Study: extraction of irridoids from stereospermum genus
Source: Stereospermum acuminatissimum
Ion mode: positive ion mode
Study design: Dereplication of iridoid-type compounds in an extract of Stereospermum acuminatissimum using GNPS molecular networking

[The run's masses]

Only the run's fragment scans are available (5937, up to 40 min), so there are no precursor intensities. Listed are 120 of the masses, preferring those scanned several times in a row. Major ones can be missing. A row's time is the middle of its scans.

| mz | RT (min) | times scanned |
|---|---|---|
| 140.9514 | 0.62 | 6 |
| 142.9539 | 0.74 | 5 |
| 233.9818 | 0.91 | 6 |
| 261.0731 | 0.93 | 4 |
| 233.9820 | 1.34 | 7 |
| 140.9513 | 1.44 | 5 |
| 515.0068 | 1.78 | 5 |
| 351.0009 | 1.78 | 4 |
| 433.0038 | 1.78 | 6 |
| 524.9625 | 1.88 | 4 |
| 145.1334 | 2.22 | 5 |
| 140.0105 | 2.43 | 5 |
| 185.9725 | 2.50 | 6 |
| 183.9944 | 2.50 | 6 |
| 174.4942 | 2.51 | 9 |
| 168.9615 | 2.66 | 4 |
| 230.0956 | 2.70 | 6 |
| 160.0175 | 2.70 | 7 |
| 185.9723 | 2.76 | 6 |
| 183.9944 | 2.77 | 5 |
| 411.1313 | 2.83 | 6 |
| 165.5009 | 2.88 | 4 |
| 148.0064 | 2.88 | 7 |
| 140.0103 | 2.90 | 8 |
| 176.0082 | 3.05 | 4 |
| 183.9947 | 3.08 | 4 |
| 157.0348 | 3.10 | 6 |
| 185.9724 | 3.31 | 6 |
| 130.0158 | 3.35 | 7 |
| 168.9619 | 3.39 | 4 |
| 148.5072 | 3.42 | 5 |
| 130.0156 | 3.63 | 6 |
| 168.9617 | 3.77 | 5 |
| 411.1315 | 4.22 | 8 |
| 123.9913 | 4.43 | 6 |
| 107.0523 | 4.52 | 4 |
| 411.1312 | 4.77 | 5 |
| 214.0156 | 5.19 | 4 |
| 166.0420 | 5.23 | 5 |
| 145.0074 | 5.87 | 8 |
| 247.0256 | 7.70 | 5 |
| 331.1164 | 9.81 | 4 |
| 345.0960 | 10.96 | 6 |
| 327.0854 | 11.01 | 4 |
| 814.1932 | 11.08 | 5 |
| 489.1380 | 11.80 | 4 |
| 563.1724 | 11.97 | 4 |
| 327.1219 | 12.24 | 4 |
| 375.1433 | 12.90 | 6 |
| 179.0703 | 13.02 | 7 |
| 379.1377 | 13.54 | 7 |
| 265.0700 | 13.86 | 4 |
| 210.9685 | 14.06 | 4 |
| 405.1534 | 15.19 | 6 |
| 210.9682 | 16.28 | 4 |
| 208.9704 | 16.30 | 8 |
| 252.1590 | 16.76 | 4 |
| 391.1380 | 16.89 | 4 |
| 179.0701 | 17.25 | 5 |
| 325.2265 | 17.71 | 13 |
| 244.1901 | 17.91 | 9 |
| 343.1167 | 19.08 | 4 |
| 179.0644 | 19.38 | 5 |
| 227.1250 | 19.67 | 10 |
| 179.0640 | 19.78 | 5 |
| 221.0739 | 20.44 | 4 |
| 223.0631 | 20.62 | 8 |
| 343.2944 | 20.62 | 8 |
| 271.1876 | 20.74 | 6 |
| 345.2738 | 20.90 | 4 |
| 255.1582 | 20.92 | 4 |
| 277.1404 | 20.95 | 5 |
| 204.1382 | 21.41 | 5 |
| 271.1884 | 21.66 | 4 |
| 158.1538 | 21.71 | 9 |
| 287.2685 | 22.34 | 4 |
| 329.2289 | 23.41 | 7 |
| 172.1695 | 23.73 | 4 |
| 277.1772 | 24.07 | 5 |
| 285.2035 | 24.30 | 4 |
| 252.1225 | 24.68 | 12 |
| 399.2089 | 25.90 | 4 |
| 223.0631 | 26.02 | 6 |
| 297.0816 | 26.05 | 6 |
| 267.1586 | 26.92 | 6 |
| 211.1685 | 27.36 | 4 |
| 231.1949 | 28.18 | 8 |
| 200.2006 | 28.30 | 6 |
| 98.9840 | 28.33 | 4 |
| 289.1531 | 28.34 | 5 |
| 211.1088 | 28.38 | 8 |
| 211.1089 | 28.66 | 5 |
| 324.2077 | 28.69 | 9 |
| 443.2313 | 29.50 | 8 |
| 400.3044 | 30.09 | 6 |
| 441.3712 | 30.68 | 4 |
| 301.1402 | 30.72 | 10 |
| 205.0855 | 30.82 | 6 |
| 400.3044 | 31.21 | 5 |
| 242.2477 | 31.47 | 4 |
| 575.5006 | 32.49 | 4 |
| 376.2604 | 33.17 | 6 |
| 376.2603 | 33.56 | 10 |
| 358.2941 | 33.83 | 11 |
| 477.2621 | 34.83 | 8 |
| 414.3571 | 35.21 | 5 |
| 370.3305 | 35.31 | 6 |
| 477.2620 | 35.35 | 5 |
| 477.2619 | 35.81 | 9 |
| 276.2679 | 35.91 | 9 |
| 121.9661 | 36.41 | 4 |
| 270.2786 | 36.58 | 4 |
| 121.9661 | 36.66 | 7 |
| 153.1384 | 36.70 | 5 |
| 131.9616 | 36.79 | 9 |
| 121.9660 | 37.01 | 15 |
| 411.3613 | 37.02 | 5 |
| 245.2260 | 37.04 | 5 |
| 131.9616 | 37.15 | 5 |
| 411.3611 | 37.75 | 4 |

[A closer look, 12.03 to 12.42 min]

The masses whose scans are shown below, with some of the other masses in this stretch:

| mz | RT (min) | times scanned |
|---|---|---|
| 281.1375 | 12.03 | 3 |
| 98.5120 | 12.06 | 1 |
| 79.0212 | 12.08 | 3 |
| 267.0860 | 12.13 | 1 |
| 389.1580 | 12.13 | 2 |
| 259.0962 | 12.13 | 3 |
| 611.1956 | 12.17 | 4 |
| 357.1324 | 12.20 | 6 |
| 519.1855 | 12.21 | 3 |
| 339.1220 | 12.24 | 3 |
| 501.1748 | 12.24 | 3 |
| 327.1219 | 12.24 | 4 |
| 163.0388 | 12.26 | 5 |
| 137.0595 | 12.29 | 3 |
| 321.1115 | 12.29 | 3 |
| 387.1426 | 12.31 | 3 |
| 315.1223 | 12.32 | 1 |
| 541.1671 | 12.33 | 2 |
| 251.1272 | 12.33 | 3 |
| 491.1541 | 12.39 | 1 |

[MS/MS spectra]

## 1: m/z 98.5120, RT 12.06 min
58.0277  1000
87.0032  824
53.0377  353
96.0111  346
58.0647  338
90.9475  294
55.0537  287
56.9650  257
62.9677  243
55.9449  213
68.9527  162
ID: Not annotated.

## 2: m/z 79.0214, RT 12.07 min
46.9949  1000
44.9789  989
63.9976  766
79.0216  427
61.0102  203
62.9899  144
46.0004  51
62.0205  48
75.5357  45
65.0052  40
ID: The ion is C2H7OS+. Estimated probability 0.93. Class: Sulfoxides.
Peak formulas, by exact mass: 44.9789 CHS+; 46.9949 CH3S+ loss of CH4O; 61.0102 C2H5S+ loss of H2O; 62.9899 CH3OS+ loss of CH4; 79.0216 precursor

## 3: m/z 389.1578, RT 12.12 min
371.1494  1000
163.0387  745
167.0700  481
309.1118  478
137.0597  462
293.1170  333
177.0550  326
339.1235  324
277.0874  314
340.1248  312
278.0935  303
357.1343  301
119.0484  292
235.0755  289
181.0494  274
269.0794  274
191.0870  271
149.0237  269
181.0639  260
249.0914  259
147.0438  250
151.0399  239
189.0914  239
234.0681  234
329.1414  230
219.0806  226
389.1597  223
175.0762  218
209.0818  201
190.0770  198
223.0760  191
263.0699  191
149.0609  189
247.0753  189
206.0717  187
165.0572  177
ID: [M+H]+ of C21H24O7; a weak lead is Medioresil, COc1cc(C2OCC3C(c4cc(OC)c(O)c(OC)c4)OCC23)ccc1O or something close to it. Estimated probability 0.54.
Peak formulas, by exact mass: 119.0484 C8H7O+; 137.0597 C8H9O2+; 147.0438 C9H7O2+; 149.0237 C8H5O3+; 151.0399 C8H7O3+; 163.0387 C9H7O3+; 167.0700 C9H11O3+; 175.0762 C11H11O2+; 177.0550 C10H9O3+; 181.0494 C9H9O4+; 181.0639 C13H9O+; 189.0914 C12H13O2+; 190.0770 C15H10+•; 206.0717 C15H10O+•; 209.0818 C11H13O4+; 223.0760 C15H11O2+; 278.0935 C18H14O3+•; 293.1170 C19H17O3+; 309.1118 C19H17O4+; 339.1235 C20H19O5+; 357.1343 C20H21O6+ loss of CH4O; 371.1494 C21H23O6+ loss of H2O; 389.1597 precursor
Candidates for C21H24O7 [M+H]+, with the chance of each: Medioresil, COc1cc(C2OCC3C(c4cc(OC)c(O)c(OC)c4)OCC23)ccc1O, p=27%; Simulanol, COc1cc(C2Oc3c(OC)cc(C=CCO)cc3C2CO)cc(OC)c1O, p=15%; COc1cc(C2Oc3c(OC)cc(C=CC(O)OC)cc3C2CO)ccc1O, p=4%; something else, p=54%

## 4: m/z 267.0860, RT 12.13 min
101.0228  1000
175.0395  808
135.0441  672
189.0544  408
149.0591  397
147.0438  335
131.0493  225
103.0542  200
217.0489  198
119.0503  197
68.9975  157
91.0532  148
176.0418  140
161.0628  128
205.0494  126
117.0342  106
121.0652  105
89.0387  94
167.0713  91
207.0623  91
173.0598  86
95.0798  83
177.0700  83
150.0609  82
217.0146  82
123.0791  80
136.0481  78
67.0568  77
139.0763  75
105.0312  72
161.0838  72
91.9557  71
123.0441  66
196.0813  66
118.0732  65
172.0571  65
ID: Best ion formula, uncertain: C13H15O6+. Estimated probability 0.67.
Peak formulas, by exact mass: 68.9975 C3HO2+; 89.0387 C7H5+; 101.0228 C4H5O3+; 103.0542 C8H7+; 117.0342 C8H5O+; 121.0652 C8H9O+; 123.0441 C7H7O2+; 131.0493 C9H7O+; 135.0441 C8H7O2+; 139.0763 C8H11O2+; 147.0438 C9H7O2+; 149.0591 C9H9O2+; 167.0713 C9H11O3+; 173.0598 C11H9O2+ loss of C2H6O4; 175.0395 C10H7O3+ loss of C3H8O3; 189.0544 C11H9O3+ loss of C2H6O3; 205.0494 C11H9O4+ loss of C2H6O2; 217.0489 C12H9O4+

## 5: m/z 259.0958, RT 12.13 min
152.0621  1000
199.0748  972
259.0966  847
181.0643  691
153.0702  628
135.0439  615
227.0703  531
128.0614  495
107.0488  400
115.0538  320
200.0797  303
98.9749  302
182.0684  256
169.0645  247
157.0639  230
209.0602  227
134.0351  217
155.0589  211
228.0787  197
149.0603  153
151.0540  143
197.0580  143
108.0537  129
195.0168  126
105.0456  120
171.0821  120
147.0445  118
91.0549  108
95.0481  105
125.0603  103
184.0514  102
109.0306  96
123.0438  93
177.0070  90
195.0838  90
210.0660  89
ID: Level 3: C15H14O4 | [M+H]+ | Isorhapontigenin or isomer | COc1cc(C=Cc2cc(O)cc(O)c2)ccc1O. Compound class: Phenylpropanoids and polyketides / Stilbenes.
Peak formulas, by exact mass: 91.0549 C7H7+; 107.0488 C7H7O+; 123.0438 C7H7O2+; 128.0614 C10H8+•; 135.0439 C8H7O2+; 149.0603 C9H9O2+; 152.0621 C12H8+•; 153.0702 C12H9+; 157.0639 C11H9O+; 169.0645 C12H9O+ loss of C3H6O3; 181.0643 C13H9O+ loss of C2H6O3; 184.0514 C12H8O2+•; 199.0748 C13H11O2+ loss of C2H4O2; 209.0602 C14H9O2+; 227.0703 C14H11O3+ loss of CH4O; 259.0966 precursor

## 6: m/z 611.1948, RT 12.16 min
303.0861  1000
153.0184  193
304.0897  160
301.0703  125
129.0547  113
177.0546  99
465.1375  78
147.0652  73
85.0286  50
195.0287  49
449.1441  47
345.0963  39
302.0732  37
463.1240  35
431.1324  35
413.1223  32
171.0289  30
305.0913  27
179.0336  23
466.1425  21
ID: Hesperidin, C28H34O15, [M+H]+, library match (level 2). SMILES COc1ccc(C2CC(=O)c3c(O)cc(OC4OC(COC5OC(C)C(O)C(O)C5O)C(O)C(O)C4O)cc3O2)cc1O Could also be Neohesperidin (COc1ccc(C2CC(=O)c3c(O)cc(OC4OC(CO)C(O)C(O)C4OC4OC(C)C(O)C(O)C4O)cc3O2)cc1O). Belongs to Phenylpropanoids and polyketides / Flavonoids.
Peak formulas, by exact mass: 85.0286 C4H5O2+; 129.0547 C6H9O3+; 153.0184 C7H5O4+; 171.0289 C7H7O5+; 177.0546 C10H9O3+; 179.0336 C9H7O4+; 195.0287 C9H7O5+; 301.0703 C16H13O6+; 303.0861 C16H15O6+; 345.0963 C18H17O7+; 413.1223 C22H21O8+; 431.1324 C22H23O9+; 449.1441 C22H25O10+

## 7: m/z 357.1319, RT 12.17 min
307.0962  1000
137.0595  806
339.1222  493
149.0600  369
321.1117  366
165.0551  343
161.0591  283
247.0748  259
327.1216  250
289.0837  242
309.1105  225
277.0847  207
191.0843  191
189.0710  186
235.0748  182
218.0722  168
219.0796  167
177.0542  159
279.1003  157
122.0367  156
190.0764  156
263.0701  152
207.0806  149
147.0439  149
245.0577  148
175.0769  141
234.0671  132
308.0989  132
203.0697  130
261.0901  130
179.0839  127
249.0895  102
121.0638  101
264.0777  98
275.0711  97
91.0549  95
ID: The ion is C20H21O6+. Possibly formed in the source. Estimated probability 1.00.
Peak formulas, by exact mass: 91.0549 C7H7+; 122.0367 C7H6O2+•; 137.0595 C8H9O2+; 147.0439 C9H7O2+; 149.0600 C9H9O2+; 161.0591 C10H9O2+; 165.0551 C9H9O3+; 177.0542 C10H9O3+; 203.0697 C12H11O3+; 207.0806 C15H11O+; 218.0722 C16H10O+•; 219.0796 C16H11O+; 234.0671 C16H10O2+•; 235.0748 C16H11O2+; 247.0748 C17H11O2+; 261.0901 C18H13O2+; 263.0701 C17H11O3+; 275.0711 C18H11O3+; 307.0962 C19H15O4+; 321.1117 C20H17O4+ loss of 2 H2O; 327.1216 C19H19O5+ loss of CH2O; 339.1222 C20H19O5+ loss of H2O

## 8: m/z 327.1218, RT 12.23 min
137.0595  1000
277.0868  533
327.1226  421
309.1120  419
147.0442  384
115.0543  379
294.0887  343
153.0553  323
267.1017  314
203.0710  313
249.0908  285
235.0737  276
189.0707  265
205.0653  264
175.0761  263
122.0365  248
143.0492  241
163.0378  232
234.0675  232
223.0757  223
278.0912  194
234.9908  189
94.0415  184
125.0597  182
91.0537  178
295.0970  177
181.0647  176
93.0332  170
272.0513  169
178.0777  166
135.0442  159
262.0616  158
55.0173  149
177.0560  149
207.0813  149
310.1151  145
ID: The ion is C19H19O5+. Possibly formed in the source. Estimated probability 1.00.
Peak formulas, by exact mass: 55.0173 C3H3O+; 91.0537 C7H7+; 93.0332 C6H5O+; 94.0415 C6H6O+•; 115.0543 C9H7+; 122.0365 C7H6O2+•; 125.0597 C7H9O2+; 135.0442 C8H7O2+; 137.0595 C8H9O2+; 143.0492 C10H7O+; 147.0442 C9H7O2+; 153.0553 C8H9O3+; 175.0761 C11H11O2+; 178.0777 C14H10+•; 181.0647 C13H9O+; 189.0707 C15H9+; 203.0710 C12H11O3+; 205.0653 C15H9O+; 207.0813 C15H11O+; 223.0757 C15H11O2+; 234.0675 C16H10O2+•; 249.0908 C17H13O2+ loss of C2H6O3; 262.0616 C17H10O3+•; 267.1017 C17H15O3+ loss of C2H4O2; 277.0868 C18H13O3+; 294.0887 C18H14O4+•; 295.0970 C18H15O4+ loss of CH4O; 309.1120 C19H17O4+ loss of H2O; 327.1226 precursor

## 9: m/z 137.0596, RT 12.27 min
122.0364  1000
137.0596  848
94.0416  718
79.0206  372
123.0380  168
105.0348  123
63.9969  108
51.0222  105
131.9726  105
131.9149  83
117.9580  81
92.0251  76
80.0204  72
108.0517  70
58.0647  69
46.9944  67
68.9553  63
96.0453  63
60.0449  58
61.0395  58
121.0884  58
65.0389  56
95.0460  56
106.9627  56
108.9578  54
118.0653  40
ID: Best ion formula, uncertain: C8H9O2+. Estimated probability 0.58.
Peak formulas, by exact mass: 51.0222 C4H3+ loss of C4H6O2; 65.0389 C5H5+ loss of C3H4O2; 94.0416 C6H6O+•; 122.0364 C7H6O2+•; 137.0596 precursor

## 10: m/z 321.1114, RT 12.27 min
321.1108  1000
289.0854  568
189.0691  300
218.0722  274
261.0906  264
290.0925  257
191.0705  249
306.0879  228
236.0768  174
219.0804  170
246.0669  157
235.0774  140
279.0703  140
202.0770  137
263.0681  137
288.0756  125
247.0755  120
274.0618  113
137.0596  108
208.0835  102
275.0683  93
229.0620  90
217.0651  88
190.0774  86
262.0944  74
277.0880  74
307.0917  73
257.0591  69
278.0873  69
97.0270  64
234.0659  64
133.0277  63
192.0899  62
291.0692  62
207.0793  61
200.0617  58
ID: The ion is C20H17O4+. Estimated probability 1.00.
Peak formulas, by exact mass: 133.0277 C8H5O2+; 137.0596 C8H9O2+; 189.0691 C15H9+; 190.0774 C15H10+•; 191.0705 C11H11O3+; 202.0770 C16H10+•; 217.0651 C16H9O+; 218.0722 C16H10O+•; 219.0804 C16H11O+; 246.0669 C17H10O2+•; 247.0755 C17H11O2+ loss of C3H6O2; 261.0906 C18H13O2+ loss of C2H4O2; 274.0618 C18H10O3+•; 289.0854 C19H13O3+ loss of CH4O; 306.0879 C19H14O4+•; 321.1108 precursor

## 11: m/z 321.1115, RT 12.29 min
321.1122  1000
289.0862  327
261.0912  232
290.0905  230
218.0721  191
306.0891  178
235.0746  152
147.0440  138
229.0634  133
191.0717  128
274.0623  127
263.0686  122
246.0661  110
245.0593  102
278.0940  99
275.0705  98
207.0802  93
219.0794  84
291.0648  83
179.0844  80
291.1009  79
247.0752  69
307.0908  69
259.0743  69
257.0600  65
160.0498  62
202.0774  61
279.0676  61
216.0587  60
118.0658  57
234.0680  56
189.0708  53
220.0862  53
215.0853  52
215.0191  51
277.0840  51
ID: The ion is C20H17O4+. Estimated probability 0.97.
Peak formulas, by exact mass: 147.0440 C9H7O2+; 189.0708 C15H9+; 202.0774 C16H10+•; 207.0802 C15H11O+; 215.0853 C17H11+; 218.0721 C16H10O+•; 234.0680 C16H10O2+•; 235.0746 C16H11O2+ loss of C4H6O2; 245.0593 C17H9O2+ loss of C3H8O2; 247.0752 C17H11O2+ loss of C3H6O2; 261.0912 C18H13O2+ loss of C2H4O2; 274.0623 C18H10O3+•; 275.0705 C18H11O3+ loss of C2H6O; 278.0940 C18H14O3+•; 289.0862 C19H13O3+ loss of CH4O; 291.0648 C18H11O4+ loss of C2H6; 291.1009 C19H15O3+ loss of CH2O; 306.0891 C19H14O4+•; 321.1122 precursor
Candidates, with the chance of each: COc1ccc2oc(C(O)c3c(C)oc4ccc(OC)cc34)cc2c1 as [M+H-H2O]+, p=15%; Balanophonin, COc1cc(C2Oc3c(OC)cc(C=CC=O)cc3C2CO)ccc1O as [M+H-2H2O]+, p=4%; Terphenyllin, COc1cc(-c2ccc(O)cc2)c(OC)c(O)c1-c1ccc(O)cc1 as [M+H-H2O]+, p=3%; something else, p=78%

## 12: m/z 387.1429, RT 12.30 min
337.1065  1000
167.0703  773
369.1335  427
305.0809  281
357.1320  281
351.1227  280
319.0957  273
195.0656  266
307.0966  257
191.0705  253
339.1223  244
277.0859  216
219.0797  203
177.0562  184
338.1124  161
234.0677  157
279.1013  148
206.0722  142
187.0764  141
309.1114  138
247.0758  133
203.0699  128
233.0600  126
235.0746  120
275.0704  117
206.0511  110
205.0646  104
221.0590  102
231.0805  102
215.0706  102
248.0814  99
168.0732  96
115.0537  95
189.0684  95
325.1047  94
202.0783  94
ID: C21H23O7+; most likely C21H22O7 as [M+H]+. No structure assigned. Estimated probability 0.82.
Peak formulas, by exact mass: 115.0537 C9H7+; 167.0703 C9H11O3+; 191.0705 C11H11O3+; 195.0656 C10H11O4+; 203.0699 C12H11O3+; 205.0646 C15H9O+; 206.0722 C15H10O+•; 215.0706 C13H11O3+; 219.0797 C16H11O+; 221.0590 C15H9O2+; 234.0677 C16H10O2+•; 235.0746 C16H11O2+; 275.0704 C18H11O3+; 277.0859 C18H13O3+; 279.1013 C18H15O3+; 305.0809 C19H13O4+; 307.0966 C19H15O4+; 309.1114 C19H17O4+ loss of C2H6O3; 319.0957 C20H15O4+; 337.1065 C20H17O5+; 339.1223 C20H19O5+ loss of CH4O2; 351.1227 C21H19O5+ loss of 2 H2O; 357.1320 C20H21O6+ loss of CH2O; 369.1335 C21H21O6+ loss of H2O
Candidates for C21H22O7 [M+H]+, with the chance of each: COc1cc(C2Oc3c(OC)cc(C=CC=O)cc3C2CO)cc(OC)c1O, p=35%; something else, p=65%

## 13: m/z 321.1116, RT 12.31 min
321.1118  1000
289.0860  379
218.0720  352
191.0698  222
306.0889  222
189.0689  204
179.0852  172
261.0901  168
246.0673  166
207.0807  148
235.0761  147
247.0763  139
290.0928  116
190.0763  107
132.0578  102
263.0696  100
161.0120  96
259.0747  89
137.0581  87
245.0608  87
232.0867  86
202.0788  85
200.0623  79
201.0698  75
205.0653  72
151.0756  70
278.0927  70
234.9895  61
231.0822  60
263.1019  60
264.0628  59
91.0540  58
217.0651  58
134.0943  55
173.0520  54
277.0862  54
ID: The ion is C20H17O4+. Estimated probability 0.96.
Peak formulas, by exact mass: 91.0540 C7H7+; 132.0578 C9H8O+•; 151.0756 C9H11O2+; 179.0852 C14H11+; 189.0689 C15H9+; 191.0698 C11H11O3+; 201.0698 C16H9+; 202.0788 C16H10+•; 205.0653 C15H9O+; 207.0807 C15H11O+; 217.0651 C16H9O+; 218.0720 C16H10O+•; 235.0761 C16H11O2+ loss of C4H6O2; 246.0673 C17H10O2+•; 247.0763 C17H11O2+ loss of C3H6O2; 259.0747 C18H11O2+ loss of C2H6O2; 261.0901 C18H13O2+ loss of C2H4O2; 263.0696 C17H11O3+ loss of C3H6O; 277.0862 C18H13O3+ loss of C2H4O; 289.0860 C19H13O3+ loss of CH4O; 290.0928 C19H14O3+•; 306.0889 C19H14O4+•; 321.1118 precursor
Candidates for C20H18O5 [M+H-H2O]+, with the chance of each: COc1ccc2oc(C(O)c3c(C)oc4ccc(OC)cc34)cc2c1, p=6%; Terphenyllin, COc1cc(-c2ccc(O)cc2)c(OC)c(O)c1-c1ccc(O)cc1, p=4%; something else, p=90%

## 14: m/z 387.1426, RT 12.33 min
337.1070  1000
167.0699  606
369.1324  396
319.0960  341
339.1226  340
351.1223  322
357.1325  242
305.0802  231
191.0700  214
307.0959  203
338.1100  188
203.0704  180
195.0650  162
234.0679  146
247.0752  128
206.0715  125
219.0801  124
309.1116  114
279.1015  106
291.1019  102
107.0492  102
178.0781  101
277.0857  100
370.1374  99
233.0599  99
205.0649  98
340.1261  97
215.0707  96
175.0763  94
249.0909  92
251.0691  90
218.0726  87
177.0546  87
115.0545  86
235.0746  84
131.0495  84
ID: C21H23O7+; most likely C21H22O7 as [M+H]+. No structure assigned. Estimated probability 0.82.
Peak formulas, by exact mass: 107.0492 C7H7O+; 115.0545 C9H7+; 131.0495 C9H7O+; 167.0699 C9H11O3+; 175.0763 C11H11O2+; 177.0546 C10H9O3+; 178.0781 C14H10+•; 191.0700 C11H11O3+; 195.0650 C10H11O4+; 203.0704 C12H11O3+; 205.0649 C15H9O+; 215.0707 C13H11O3+; 219.0801 C16H11O+; 234.0679 C16H10O2+•; 235.0746 C16H11O2+; 249.0909 C17H13O2+; 277.0857 C18H13O3+; 279.1015 C18H15O3+; 291.1019 C19H15O3+; 305.0802 C19H13O4+; 307.0959 C19H15O4+; 309.1116 C19H17O4+ loss of C2H6O3; 319.0960 C20H15O4+; 337.1070 C20H17O5+; 339.1226 C20H19O5+ loss of CH4O2; 351.1223 C21H19O5+ loss of 2 H2O; 357.1325 C20H21O6+ loss of CH2O; 369.1324 C21H21O6+ loss of H2O
Candidates for C21H22O7 [M+H]+, with the chance of each: COc1cc(C2Oc3c(OC)cc(C=CC=O)cc3C2CO)cc(OC)c1O, p=35%; something else, p=65%

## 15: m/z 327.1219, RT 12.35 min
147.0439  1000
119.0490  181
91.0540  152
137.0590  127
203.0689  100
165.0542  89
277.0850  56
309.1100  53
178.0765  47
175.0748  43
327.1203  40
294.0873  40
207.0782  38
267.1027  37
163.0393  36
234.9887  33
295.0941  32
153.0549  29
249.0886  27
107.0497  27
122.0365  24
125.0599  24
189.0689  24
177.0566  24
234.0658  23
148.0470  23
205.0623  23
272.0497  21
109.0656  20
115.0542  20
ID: C19H19O5+; most likely C19H18O5 as [M+H]+. No structure assigned. Estimated probability 0.90.
Peak formulas, by exact mass: 91.0540 C7H7+; 119.0490 C8H7O+; 137.0590 C8H9O2+; 147.0439 C9H7O2+; 165.0542 C9H9O3+; 175.0748 C11H11O2+; 277.0850 C18H13O3+; 327.1203 precursor
Candidates for C19H18O5 [M+H]+, with the chance of each: O=C(C=Cc1ccc(O)cc1)CC(=O)CCc1ccc(O)c(O)c1 (in silico), p=7%; coniferyl p-coumarate, COc1cc(C=CCOC(=O)C=Cc2ccc(O)cc2)ccc1O, p=6%; something else, p=87%

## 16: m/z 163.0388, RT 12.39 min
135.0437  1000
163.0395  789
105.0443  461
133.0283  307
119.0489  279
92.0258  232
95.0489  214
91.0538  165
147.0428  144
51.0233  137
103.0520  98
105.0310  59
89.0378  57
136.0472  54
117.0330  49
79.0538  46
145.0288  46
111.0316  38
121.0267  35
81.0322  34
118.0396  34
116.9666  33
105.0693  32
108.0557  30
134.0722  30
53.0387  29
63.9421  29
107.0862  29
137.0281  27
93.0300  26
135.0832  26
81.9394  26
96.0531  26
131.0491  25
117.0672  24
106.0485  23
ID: The ion is C9H7O3+. Estimated probability 0.99.
Peak formulas, by exact mass: 51.0233 C4H3+; 79.0538 C6H7+ loss of C3O3; 89.0378 C7H5+ loss of C2H2O3; 91.0538 C7H7+ loss of C2O3; 92.0258 C6H4O+•; 117.0330 C8H5O+ loss of CH2O2; 119.0489 C8H7O+ loss of CO2; 133.0283 C8H5O2+ loss of CH2O; 135.0437 C8H7O2+ loss of CO; 145.0288 C9H5O2+ loss of H2O; 163.0395 precursor

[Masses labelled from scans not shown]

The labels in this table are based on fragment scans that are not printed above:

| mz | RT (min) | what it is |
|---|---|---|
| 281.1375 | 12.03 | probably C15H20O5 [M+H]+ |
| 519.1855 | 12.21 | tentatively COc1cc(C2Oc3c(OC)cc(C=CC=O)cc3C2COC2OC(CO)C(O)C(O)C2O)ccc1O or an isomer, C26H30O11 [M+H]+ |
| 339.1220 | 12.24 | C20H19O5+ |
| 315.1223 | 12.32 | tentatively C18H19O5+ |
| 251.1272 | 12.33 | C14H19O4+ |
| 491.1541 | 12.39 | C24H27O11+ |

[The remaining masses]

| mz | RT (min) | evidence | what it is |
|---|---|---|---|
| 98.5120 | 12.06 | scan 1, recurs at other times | unknown (perhaps background, or a peak's tail) |
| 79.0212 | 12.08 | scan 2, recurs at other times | C2H7OS+ (perhaps background, or a peak's tail) |
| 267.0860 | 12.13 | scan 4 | tentatively C13H15O6+ |
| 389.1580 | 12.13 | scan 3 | tentatively Medioresil or an isomer, C21H24O7 [M+H]+ |
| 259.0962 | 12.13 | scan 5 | tentatively Isorhapontigenin or an isomer, C15H14O4 [M+H]+ |
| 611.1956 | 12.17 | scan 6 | putatively Hesperidin or an isomer, C28H34O15 [M+H]+ |
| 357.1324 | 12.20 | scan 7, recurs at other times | C20H21O6+ (perhaps background, or a peak's tail) |
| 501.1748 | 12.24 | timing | probably [M+H-H2O]+ of the molecule that gives 519.1855 (C26H30O11) |
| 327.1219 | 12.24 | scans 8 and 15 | probably C19H18O5 [M+H]+ |
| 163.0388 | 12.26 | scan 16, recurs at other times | C9H7O3+ (perhaps background, or a peak's tail) |
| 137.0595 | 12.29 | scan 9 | tentatively C8H9O2+ |
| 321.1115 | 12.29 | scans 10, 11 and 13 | C20H17O4+ |
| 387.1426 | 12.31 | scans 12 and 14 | probably C21H22O7 [M+H]+ |
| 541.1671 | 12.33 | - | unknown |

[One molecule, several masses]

- At 12.21 min, 2 masses probably come from one molecule, tentatively COc1cc(C2Oc3c(OC)cc(C=CC=O)cc3C2COC2OC(CO)C(O)C(O)C2O)ccc1O or an isomer (C26H30O11): 519.1855 [M+H]+ and 501.1748 [M+H-H2O]+.